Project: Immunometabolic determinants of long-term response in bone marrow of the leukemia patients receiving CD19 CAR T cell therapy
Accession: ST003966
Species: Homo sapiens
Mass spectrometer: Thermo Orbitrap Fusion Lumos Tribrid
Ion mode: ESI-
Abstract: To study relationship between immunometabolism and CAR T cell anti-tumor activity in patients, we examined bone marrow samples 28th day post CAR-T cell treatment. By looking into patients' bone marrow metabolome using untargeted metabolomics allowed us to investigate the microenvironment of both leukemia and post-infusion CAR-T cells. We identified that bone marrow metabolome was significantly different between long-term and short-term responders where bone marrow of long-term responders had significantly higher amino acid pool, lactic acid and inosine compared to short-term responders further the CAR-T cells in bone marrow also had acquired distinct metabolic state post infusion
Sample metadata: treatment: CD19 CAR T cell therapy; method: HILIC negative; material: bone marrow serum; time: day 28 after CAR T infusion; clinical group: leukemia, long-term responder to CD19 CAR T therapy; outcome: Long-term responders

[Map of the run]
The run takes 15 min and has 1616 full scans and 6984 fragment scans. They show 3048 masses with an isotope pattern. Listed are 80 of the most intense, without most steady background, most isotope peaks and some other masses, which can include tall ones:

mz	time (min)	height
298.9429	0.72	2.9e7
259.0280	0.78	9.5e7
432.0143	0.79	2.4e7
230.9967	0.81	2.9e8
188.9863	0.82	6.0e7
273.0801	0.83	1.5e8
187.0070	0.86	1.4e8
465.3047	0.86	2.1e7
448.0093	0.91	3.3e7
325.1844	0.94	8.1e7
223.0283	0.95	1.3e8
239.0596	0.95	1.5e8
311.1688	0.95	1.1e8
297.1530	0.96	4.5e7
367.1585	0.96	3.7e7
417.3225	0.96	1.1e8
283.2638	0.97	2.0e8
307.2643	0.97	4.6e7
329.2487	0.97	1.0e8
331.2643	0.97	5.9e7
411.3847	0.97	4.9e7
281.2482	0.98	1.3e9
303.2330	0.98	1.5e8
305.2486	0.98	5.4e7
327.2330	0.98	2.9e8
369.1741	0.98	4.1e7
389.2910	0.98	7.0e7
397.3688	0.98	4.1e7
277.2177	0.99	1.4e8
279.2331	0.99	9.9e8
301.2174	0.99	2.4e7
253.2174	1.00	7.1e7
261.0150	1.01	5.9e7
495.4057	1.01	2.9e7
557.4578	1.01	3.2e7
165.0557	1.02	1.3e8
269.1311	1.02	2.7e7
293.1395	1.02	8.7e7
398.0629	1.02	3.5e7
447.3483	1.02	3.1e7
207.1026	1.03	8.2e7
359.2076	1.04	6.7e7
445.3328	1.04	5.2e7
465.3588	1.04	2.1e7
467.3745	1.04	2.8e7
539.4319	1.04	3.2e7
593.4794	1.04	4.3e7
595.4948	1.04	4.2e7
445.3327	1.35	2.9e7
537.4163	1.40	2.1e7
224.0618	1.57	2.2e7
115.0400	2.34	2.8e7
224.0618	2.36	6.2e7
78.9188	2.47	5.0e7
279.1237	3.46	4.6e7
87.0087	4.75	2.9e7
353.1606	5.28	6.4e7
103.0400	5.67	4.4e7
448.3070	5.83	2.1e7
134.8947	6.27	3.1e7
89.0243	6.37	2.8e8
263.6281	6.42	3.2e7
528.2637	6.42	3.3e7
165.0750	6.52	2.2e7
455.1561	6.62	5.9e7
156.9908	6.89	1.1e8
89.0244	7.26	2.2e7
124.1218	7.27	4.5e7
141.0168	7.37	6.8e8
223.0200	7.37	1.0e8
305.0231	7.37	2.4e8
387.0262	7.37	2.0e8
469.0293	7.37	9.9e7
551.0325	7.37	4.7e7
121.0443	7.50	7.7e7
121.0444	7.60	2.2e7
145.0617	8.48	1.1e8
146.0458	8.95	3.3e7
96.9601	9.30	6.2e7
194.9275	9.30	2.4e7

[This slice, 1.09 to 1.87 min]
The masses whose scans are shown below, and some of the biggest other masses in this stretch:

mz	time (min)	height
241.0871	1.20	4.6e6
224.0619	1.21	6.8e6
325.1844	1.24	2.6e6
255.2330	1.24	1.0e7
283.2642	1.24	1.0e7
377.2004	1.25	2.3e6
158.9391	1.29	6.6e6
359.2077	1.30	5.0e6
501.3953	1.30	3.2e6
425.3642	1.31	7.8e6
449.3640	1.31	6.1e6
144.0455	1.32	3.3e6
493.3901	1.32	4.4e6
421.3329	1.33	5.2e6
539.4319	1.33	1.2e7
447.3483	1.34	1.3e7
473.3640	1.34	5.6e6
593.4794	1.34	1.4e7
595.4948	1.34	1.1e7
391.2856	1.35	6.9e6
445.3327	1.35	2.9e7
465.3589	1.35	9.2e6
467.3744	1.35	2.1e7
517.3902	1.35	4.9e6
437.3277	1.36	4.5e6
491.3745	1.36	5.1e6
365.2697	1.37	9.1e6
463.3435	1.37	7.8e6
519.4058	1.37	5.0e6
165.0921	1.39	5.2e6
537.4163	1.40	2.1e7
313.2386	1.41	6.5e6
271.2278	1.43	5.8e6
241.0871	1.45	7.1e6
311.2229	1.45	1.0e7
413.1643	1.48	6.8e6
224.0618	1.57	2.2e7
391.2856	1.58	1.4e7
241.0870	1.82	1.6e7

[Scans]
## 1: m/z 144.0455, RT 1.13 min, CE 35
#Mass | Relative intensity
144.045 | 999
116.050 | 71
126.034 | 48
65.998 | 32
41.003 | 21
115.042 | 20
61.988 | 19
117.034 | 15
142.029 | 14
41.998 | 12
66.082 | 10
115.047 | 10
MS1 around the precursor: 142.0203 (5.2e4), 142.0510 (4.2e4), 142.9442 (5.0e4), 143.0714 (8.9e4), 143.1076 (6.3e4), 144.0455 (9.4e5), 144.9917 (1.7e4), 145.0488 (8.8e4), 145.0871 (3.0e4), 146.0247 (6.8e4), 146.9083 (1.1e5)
Level 3: C9H7NO | [M-H]- | Indole-3-carboxaldehyde or isomer | O=Cc1c[nH]c2ccccc12. (Organoheterocyclic compounds > Indoles and derivatives).
Peaks:
- m/z 144.045 precursor
- m/z 117.034 C8H5O- (loss of HCN)
- m/z 116.050 C8H6N- (loss of CO)
- m/z 115.042 C8H5N-•
- m/z 65.998 C3NO- (loss of C6H6)
- m/z 41.003 C2HO-

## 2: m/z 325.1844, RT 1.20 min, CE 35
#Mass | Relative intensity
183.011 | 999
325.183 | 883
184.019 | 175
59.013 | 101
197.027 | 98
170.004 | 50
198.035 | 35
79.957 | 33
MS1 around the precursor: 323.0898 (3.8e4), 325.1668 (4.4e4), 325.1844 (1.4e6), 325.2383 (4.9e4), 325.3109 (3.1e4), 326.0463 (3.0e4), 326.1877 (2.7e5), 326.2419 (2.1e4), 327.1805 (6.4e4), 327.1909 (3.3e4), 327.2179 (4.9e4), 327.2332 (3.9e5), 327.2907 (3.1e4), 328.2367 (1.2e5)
Tentatively 4-dodecan-6-ylbenzenesulfonic acid, CCCCCCC(CCCCC)c1ccc(S(=O)(=O)O)cc1 or a related isomer (C18H30O3S, [M-H]-). (p = 0.52). Likely class: Benzene and substituted derivatives.
Peaks:
- m/z 325.183 precursor
- m/z 197.027 C9H9O3S-
- m/z 184.019 C8H8O3S-•
- m/z 183.011 C8H7O3S-
- m/z 59.013 C2H3O2-

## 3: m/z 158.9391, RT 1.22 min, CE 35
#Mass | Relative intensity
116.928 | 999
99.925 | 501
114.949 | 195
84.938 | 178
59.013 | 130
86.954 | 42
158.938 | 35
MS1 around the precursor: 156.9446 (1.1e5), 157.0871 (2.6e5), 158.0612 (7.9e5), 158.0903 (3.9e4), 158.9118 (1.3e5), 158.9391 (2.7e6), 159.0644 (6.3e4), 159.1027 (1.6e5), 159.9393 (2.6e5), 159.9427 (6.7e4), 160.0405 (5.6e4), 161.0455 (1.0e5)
Reads as inorganic or metal-containing ion. (p = 0.80)

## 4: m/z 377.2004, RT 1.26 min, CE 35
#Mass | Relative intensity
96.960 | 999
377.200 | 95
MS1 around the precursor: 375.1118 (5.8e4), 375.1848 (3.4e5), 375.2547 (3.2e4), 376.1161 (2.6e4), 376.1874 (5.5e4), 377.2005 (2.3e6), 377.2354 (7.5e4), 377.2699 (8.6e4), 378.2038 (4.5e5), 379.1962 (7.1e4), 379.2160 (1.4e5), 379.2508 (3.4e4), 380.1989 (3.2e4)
C18H33O6S-; most likely C18H34O6S as [M-H]-. No structure assigned. (p = 0.99). Likely class: Fatty Acyls.
Peaks:
- m/z 377.200 precursor
- m/z 96.960 HO4S-
Chance of each structure for C18H34O6S [M-H]-:
- 12-sulfooxyoctadec-9-enoic acid, CCCCCCC(CC=CCCCCCCCC(=O)O)OS(=O)(=O)O (11%)
- CCCCCC=CCC(CCCCCCCCC(=O)O)OS(=O)(=O)O (in silico) (10%)
- sulfo (Z,12R)-12-hydroxyoctadec-9-enoate, CCCCCCC(O)CC=CCCCCCCCC(=O)OS(=O)(=O)O (3%)
- none of these (76%)

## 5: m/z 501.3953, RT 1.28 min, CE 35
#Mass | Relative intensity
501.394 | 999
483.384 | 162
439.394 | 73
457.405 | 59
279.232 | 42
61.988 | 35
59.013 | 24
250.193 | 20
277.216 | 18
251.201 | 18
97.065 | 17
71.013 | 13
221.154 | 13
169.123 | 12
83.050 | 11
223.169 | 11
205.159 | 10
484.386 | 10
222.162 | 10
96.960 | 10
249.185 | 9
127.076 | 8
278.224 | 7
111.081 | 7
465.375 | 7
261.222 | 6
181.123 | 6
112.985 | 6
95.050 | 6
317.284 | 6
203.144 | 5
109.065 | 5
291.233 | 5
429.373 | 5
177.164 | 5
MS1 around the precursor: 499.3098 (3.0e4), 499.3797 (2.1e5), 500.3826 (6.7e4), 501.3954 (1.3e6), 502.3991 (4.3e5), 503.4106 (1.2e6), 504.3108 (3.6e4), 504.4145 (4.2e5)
Composition C32H53O4-; not identified further.

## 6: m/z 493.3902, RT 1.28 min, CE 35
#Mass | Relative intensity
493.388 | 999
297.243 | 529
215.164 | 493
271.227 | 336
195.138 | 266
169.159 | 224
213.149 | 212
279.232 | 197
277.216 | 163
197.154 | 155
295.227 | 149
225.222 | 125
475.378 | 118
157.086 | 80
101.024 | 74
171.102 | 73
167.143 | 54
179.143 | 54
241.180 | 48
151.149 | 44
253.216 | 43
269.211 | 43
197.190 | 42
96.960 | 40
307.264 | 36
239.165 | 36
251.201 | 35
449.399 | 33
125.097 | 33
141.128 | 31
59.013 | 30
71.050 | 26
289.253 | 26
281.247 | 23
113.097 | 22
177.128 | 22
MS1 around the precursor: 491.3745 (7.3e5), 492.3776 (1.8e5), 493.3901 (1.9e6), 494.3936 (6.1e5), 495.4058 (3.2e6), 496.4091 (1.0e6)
C30H53O5-; most likely C30H54O5 as [M-H]-. No structure assigned. (p = 0.83).
Peaks:
- m/z 493.388 precursor
- m/z 475.378 C30H51O4- (loss of H2O)
- m/z 307.264 C20H35O2-
- m/z 297.243 C18H33O3-
- m/z 295.227 C18H31O3-
- m/z 289.253 C20H33O-
- m/z 281.247 C18H33O2-
- m/z 279.232 C18H31O2-
- m/z 277.216 C18H29O2-
- m/z 271.227 C16H31O3-
- m/z 269.211 C16H29O3-
- m/z 253.216 C16H29O2-
- m/z 251.201 C16H27O2-
- m/z 241.180 C14H25O3-
- m/z 239.165 C14H23O3-
- m/z 225.222 C15H29O-
- m/z 215.164 C12H23O3-
- m/z 213.149 C12H21O3-
- m/z 197.190 C13H25O-
- m/z 197.154 C12H21O2-
- m/z 195.138 C12H19O2-
- m/z 179.143 C12H19O-
- m/z 177.128 C12H17O-
- m/z 171.102 C9H15O3-
- m/z 169.159 C11H21O-
- m/z 167.143 C11H19O-
- m/z 157.086 C8H13O3-
- m/z 151.149 C11H19-
- m/z 141.128 C9H17O-
- m/z 125.097 C8H13O-
- m/z 113.097 C7H13O-
- m/z 101.024 C4H5O3-
- m/z 71.050 C4H7O-
- m/z 59.013 C2H3O2-

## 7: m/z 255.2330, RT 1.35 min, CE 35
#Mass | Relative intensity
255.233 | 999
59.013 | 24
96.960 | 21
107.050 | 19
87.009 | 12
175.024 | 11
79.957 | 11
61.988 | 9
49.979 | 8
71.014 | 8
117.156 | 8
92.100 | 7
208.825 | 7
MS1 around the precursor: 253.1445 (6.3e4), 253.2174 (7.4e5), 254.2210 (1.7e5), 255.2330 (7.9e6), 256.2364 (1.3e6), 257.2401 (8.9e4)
Composition C16H31O2-; not identified further.

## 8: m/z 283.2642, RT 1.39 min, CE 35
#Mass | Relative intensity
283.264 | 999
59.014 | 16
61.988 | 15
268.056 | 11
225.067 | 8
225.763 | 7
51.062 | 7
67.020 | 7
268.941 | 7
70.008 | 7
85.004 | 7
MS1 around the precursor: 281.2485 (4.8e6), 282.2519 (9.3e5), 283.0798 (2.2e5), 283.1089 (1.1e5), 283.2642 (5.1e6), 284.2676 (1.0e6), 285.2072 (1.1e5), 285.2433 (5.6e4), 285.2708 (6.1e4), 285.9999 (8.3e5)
Composition C18H35O2-; not identified further.

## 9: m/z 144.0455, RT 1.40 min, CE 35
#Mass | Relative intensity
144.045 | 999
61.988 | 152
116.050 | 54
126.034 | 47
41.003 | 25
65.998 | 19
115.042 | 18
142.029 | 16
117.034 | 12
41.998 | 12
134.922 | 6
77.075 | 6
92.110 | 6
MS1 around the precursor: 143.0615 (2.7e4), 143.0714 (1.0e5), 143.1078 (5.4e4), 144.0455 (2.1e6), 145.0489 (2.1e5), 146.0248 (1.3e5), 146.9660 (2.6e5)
Composition C9H6NO-; not identified further.

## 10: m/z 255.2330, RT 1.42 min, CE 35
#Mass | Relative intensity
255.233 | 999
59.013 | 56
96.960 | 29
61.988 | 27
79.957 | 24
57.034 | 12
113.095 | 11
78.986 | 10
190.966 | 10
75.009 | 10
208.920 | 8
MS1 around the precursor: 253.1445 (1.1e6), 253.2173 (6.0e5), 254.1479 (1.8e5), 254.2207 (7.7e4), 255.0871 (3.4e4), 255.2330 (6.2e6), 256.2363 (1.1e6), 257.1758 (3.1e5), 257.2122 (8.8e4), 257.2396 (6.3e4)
Composition C16H31O2-; not identified further.

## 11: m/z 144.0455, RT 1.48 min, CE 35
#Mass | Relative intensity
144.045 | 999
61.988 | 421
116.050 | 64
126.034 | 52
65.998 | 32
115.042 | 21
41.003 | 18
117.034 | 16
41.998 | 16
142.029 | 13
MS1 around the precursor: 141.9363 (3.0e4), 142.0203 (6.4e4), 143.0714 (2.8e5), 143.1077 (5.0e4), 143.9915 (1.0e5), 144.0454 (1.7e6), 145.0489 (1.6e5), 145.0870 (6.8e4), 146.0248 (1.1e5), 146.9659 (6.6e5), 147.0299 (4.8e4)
Composition C9H6NO-; not identified further.

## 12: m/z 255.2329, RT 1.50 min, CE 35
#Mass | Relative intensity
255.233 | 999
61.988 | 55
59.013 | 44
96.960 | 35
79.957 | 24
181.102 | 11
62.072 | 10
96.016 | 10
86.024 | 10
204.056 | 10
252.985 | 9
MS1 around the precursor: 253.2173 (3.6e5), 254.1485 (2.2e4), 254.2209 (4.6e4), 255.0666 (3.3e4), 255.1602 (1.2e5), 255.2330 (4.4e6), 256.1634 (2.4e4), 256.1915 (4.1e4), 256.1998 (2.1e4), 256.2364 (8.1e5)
Composition C16H31O2-; not identified further.

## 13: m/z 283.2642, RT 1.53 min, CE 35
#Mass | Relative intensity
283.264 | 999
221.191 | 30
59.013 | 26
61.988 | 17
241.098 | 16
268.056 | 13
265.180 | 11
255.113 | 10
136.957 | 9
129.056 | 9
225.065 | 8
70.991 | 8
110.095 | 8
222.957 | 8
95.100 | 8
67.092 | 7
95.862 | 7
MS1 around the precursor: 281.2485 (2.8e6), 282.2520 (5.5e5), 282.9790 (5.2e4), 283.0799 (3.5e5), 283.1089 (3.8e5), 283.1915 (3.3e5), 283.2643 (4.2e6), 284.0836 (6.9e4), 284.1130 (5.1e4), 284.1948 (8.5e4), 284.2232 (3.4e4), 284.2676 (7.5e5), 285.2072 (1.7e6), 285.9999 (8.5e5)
Composition C18H35O2-; not identified further.

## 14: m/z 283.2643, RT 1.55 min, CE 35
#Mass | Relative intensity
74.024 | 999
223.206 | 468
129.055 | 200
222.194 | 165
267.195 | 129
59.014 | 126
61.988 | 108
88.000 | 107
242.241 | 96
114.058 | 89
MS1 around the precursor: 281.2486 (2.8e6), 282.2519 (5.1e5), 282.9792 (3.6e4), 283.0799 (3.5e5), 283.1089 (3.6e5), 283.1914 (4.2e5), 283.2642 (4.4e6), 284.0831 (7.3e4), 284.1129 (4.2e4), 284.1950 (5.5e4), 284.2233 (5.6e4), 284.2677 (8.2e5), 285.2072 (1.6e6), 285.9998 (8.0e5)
Tentative composition C18H35O2-. Much of the strong signal is not assigned to this ion.

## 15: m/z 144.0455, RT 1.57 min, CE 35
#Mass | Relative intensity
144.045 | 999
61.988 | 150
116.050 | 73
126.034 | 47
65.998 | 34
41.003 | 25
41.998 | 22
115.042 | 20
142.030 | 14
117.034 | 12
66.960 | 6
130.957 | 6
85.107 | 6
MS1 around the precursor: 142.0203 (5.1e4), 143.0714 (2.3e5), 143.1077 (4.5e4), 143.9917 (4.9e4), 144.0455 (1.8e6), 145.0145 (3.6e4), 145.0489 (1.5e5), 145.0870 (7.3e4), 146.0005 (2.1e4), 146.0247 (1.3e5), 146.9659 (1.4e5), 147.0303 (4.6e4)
Composition C9H6NO-; not identified further. (p = 0.99).
Peaks:
- m/z 144.045 precursor
- m/z 117.034 C8H5O- (loss of HCN)
- m/z 116.050 C8H6N- (loss of CO)
- m/z 115.042 C8H5N-•
- m/z 65.998 C3NO- (loss of C6H6)
- m/z 41.998 CNO-
- m/z 41.003 C2HO-

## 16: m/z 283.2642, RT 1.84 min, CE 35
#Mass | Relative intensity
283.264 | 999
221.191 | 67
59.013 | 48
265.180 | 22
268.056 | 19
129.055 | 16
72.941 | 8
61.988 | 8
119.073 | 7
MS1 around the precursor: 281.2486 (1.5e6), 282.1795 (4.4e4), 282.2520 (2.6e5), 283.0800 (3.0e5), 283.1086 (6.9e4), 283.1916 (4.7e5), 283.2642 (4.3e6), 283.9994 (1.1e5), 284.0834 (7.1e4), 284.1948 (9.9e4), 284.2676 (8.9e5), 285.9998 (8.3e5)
Composition C18H35O2-; not identified further. (p = 0.99).
Peaks:
- m/z 283.264 precursor
- m/z 221.191 C15H25O-
- m/z 59.013 C2H3O2-

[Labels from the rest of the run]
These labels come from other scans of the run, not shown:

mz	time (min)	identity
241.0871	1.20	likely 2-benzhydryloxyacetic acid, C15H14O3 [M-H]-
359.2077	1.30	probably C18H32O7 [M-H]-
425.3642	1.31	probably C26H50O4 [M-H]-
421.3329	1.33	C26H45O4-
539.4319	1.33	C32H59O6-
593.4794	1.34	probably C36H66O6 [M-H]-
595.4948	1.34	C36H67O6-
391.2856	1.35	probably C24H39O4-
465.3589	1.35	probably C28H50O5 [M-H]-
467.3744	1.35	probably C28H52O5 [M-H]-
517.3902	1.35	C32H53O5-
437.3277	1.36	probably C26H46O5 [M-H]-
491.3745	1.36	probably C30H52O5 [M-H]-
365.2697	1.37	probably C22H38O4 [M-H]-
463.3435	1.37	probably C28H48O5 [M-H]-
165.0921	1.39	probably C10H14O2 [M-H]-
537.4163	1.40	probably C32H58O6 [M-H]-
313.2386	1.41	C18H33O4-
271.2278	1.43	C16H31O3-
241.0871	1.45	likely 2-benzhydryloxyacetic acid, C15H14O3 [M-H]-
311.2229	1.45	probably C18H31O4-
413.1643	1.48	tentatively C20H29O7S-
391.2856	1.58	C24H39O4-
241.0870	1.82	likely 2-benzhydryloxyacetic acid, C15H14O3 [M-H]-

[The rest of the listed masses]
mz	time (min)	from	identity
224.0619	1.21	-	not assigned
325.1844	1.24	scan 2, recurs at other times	tentatively 4-dodecan-6-ylbenzenesulfonic acid or an isomer, C18H30O3S [M-H]-, usually a lab contaminant (perhaps background, or a peak's tail)
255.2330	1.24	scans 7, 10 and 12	probably C16H31O2-
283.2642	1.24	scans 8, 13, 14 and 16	probably C18H35O2-
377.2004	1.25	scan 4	probably C18H34O6S [M-H]-
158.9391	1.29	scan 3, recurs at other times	probably an inorganic or metal-containing ion (perhaps background, or a peak's tail)
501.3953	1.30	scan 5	probably C32H53O4-
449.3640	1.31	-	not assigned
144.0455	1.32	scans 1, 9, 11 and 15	tentatively Indole-3-carboxaldehyde or an isomer, C9H7NO [M-H]-
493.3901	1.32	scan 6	probably C30H54O5 [M-H]-
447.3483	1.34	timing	probably [M-H-H2O]- of the molecule that gives 465.3589 (C28H50O5)
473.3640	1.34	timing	probably [M-H-H2O]- of the molecule that gives 491.3745 (C30H52O5)
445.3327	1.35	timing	probably [M-H-H2O]- of the molecule that gives 463.3435 (C28H48O5)
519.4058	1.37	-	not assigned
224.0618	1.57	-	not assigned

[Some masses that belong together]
- At 1.35 min, 2 masses probably come from one molecule, C28H50O5: 465.3589 [M-H]- and 447.3483 [M-H-H2O]-.
- At 1.36 min, 2 masses probably come from one molecule, C30H52O5: 491.3745 [M-H]- and 473.3640 [M-H-H2O]-.
- At 1.37 min, 2 masses probably come from one molecule, C28H48O5: 463.3435 [M-H]- and 445.3327 [M-H-H2O]-.